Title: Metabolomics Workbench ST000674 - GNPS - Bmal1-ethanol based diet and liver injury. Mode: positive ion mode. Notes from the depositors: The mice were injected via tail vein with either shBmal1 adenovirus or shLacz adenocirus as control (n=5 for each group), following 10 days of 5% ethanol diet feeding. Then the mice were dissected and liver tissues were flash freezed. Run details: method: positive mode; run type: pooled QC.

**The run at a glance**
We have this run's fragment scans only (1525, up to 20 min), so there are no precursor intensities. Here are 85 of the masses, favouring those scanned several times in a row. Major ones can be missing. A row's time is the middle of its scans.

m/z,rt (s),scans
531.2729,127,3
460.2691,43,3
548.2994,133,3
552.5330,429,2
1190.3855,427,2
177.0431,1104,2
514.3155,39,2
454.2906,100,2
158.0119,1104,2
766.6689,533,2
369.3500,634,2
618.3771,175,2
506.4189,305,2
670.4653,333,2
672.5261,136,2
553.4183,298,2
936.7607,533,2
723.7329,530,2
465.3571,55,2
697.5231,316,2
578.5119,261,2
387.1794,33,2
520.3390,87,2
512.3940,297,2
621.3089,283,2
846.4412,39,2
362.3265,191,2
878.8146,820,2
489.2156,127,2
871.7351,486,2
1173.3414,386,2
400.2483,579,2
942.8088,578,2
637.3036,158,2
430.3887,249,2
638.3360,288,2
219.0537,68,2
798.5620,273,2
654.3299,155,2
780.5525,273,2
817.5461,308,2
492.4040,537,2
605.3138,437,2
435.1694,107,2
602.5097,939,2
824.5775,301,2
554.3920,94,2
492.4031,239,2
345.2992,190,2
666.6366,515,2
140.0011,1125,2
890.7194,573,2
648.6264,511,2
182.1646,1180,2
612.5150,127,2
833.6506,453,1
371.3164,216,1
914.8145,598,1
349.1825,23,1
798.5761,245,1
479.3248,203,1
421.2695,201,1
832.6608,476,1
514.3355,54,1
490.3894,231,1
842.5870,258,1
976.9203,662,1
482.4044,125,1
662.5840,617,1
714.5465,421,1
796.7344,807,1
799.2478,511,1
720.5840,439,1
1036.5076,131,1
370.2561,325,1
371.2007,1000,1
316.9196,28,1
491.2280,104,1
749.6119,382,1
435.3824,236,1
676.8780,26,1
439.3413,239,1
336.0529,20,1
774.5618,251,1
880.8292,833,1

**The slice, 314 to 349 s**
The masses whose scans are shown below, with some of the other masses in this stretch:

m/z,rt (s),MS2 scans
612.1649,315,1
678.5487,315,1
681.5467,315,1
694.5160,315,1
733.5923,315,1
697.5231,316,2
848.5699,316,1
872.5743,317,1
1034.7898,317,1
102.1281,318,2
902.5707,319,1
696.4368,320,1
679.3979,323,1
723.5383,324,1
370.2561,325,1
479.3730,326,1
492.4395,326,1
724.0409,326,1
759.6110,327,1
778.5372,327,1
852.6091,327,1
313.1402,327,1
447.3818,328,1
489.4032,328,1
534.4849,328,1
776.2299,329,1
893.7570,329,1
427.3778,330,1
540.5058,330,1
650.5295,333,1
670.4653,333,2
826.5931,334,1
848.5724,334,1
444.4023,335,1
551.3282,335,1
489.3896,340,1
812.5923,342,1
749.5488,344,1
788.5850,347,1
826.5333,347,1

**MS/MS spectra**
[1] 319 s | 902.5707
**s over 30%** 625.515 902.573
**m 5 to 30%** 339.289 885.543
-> Level 3: PI 38:5 | C47H81O13P | [M+NH4]+.
Annotated peaks: 339.289: C21H39O3+; 902.573: C47H85NO13P+ precursor

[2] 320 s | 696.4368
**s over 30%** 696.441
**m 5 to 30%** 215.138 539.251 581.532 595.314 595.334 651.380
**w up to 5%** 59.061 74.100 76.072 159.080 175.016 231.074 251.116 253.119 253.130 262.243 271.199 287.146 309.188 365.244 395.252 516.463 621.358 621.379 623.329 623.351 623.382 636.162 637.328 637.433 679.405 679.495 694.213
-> Precursor loses C2H7N to 651.380. By mass alone: 59.061 C2H7N2+. Formula: undetermined. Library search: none.

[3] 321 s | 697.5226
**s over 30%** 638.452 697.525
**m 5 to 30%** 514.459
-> Lipid SM 32:1;O2 (C37H75N2O6P, [M+Na]+); chains and positions are not fixed.
Annotated peaks: 638.452: C34H66NNaO6P+; 697.525: C37H75N2NaO6P+ precursor

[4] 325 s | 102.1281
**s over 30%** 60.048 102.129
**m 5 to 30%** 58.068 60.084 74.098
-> Best ion formula, uncertain: C6H16N+.

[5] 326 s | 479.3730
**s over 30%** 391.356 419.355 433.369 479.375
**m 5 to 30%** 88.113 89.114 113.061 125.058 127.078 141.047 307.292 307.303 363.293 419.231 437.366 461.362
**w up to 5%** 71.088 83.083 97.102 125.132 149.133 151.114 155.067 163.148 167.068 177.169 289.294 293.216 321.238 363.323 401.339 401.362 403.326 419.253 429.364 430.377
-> Precursor loses C2H2O to 437.366, CH2O2 to 433.369, C2H4O2 to 419.355. By mass alone: 163.148 C12H19+, 149.133 C11H17+, 125.132 C9H17+, 88.113 C5H14N+. Formula: undetermined. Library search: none.

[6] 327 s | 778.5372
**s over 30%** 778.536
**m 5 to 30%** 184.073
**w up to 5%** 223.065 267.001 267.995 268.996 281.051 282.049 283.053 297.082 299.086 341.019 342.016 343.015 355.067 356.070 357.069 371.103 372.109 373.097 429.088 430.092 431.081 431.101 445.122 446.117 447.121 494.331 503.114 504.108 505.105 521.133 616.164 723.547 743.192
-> [M+H]+ of PC 36:6, C44H76NO8P (rule-based lipid annotation). Only the total of carbons and double bonds is known.
Annotated peaks: 184.073: C5H15NO4P+; 371.103: C20H20O5P+; 778.536: C44H77NO8P+ precursor

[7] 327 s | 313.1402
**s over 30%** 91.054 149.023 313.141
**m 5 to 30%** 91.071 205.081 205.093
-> [M+H]+ of C19H20O4: Benzyl butyl phthalate, CCCCOC(=O)c1ccccc1C(=O)OCc1ccccc1, or an isomer much like it.
Annotated peaks: 91.054: C7H7+; 149.023: C8H5O3+; 313.141: C19H21O4+ precursor
Chance of each structure for C19H20O4 [M+H]+: Benzyl butyl phthalate, CCCCOC(=O)c1ccccc1C(=O)OCc1ccccc1 (0.45); not listed (0.55)

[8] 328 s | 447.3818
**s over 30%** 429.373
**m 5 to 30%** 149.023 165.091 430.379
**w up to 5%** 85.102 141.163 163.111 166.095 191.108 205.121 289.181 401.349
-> [M+H]+ of C29H50O3; a weak lead is Tocopherylquinone, CC1=C(C)C(=O)C(CCC(C)(O)CCCC(C)CCCC(C)CCCC(C)C)=C(C)C1=O or something close to it.
Annotated peaks: 85.102: C6H13+; 165.091: C10H13O2+; 429.373: C29H49O2+

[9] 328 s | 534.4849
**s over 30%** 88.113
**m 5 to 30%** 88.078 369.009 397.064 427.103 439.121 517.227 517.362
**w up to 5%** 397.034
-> By mass alone: 88.113 C5H14N+. Tentative formulas, best first: C34H64NO3+, score 0.08. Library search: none.

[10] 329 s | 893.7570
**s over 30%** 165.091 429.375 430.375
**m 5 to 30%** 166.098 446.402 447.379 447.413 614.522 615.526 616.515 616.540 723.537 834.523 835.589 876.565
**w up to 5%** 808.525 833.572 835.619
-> Appears at about the same time as scan 8, and together they fit one molecule, C29H50O3, as [M+H]+ there and [2M+H]+ here. So this ion is probably C58H101O6+.

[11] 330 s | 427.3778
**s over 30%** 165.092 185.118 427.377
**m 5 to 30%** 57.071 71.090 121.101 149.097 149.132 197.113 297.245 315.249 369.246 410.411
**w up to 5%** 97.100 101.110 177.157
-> Best ion formula, uncertain: C26H51O4+. A better scan would help confirm this.

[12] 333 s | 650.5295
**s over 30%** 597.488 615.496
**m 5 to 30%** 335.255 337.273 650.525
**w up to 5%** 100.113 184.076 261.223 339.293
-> Ion C39H72NO6+, likely [M+NH4]+ of C39H68O6; structure open.
Annotated peaks: 184.076: C12H10NO+; 261.223: C18H29O+; 337.273: C21H37O3+; 597.488: C39H65O4+; 615.496: C39H67O5+

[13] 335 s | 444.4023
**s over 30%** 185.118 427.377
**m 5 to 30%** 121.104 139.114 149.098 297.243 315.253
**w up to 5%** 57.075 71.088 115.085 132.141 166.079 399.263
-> Best ion formula, uncertain: C26H54NO4+. This ion alone may not settle the call.
Annotated peaks: 185.118: C10H17O3+; 315.253: C18H35O4+; 427.377: C26H51O4+

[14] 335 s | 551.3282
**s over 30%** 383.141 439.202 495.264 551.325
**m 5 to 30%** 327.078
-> Tentatively bis(2,4-ditert-butylphenyl) phenyl phosphate, CC(C)(C)c1ccc(OP(=O)(Oc2ccccc2)Oc2ccc(C(C)(C)C)cc2C(C)(C)C)c(C(C)(C)C)c1 (C34H47O4P, [M+H]+).
Annotated peaks: 327.078: C18H16O4P+; 383.141: C22H24O4P+; 439.202: C26H32O4P+; 495.264: C30H40O4P+; 551.325: C34H48O4P+ precursor
Chance of each structure for C34H47O4P [M+H]+: bis(2,4-ditert-butylphenyl) phenyl phosphate, CC(C)(C)c1ccc(OP(=O)(Oc2ccccc2)Oc2ccc(C(C)(C)C)cc2C(C)(C)C)c(C(C)(C)C)c1 (0.55); not listed (0.45)

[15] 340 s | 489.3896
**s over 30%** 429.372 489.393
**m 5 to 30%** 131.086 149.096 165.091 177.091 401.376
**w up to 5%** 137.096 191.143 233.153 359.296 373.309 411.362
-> The ion is C31H53O4+.
Annotated peaks: 131.086: C10H11+; 137.096: C9H13O+; 149.096: C10H13O+; 165.091: C10H13O2+; 177.091: C11H13O2+; 191.143: C13H19O+; 233.153: C15H21O2+; 401.376: C28H49O+; 429.372: C29H49O2+; 489.393: C31H53O4+ precursor

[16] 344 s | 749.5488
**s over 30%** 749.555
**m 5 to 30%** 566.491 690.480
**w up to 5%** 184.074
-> Ion C41H79N2NaO6P+, likely [M+Na]+ of C41H79N2O6P; structure open.
Annotated peaks: 690.480: C38H70NNaO6P+; 749.555: C41H79N2NaO6P+ precursor

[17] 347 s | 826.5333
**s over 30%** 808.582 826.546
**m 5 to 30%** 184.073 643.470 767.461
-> The ion is C46H78NNaO8P+. A better scan would help confirm this.

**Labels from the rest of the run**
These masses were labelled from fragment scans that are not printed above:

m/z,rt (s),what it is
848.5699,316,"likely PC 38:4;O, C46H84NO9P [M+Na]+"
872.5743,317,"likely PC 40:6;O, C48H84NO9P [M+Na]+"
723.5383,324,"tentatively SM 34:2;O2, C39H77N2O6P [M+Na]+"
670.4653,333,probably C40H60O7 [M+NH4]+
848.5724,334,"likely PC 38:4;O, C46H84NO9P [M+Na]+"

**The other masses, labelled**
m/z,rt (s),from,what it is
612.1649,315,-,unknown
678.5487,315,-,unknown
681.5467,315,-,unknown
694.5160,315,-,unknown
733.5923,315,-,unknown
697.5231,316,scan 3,"SM 32:1;O2, C37H75N2O6P [M+Na]+"
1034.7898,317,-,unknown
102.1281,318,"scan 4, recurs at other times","tentatively C6H16N+ (perhaps background, or a peak's tail)"
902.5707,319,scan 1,"PI 38:5, C47H81O13P [M+NH4]+"
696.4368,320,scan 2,unknown
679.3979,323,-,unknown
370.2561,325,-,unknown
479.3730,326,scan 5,unknown
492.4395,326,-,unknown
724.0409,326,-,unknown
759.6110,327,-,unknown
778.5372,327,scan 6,"PC 36:6, C44H76NO8P [M+H]+"
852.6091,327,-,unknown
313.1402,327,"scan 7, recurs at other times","Benzyl butyl phthalate or an isomer, C19H20O4 [M+H]+, usually a lab contaminant (perhaps background, or a peak's tail)"
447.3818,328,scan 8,"tentatively Tocopherylquinone or an isomer, C29H50O3 [M+H]+"
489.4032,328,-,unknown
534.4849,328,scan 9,unknown
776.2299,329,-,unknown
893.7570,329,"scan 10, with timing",probably [2M+H]+ of the molecule that gives 447.3818 (tentatively Tocopherylquinone or an isomer)
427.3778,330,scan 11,tentatively C26H51O4+
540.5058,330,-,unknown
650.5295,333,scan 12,probably C39H68O6 [M+NH4]+
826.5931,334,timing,probably [M+H]+ of the molecule that gives 848.5724 (likely PC 38:4;O)
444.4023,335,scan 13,tentatively C26H54NO4+
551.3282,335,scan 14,"tentatively bis(2,4-ditert-butylphenyl) phenyl phosphate, C34H47O4P [M+H]+, usually a lab contaminant"
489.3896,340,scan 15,C31H53O4+
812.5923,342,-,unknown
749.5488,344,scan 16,probably C41H79N2O6P [M+Na]+
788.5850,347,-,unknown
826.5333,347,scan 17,probably C46H78NNaO8P+

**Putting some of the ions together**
- At 328 s, 2 masses probably come from one molecule, tentatively Tocopherylquinone or an isomer (C29H50O3): 447.3818 [M+H]+ and 893.7570 [2M+H]+.
- At 334 s, 2 masses probably come from one molecule, likely PC 38:4;O (C46H84NO9P): 848.5724 [M+Na]+ and 826.5931 [M+H]+.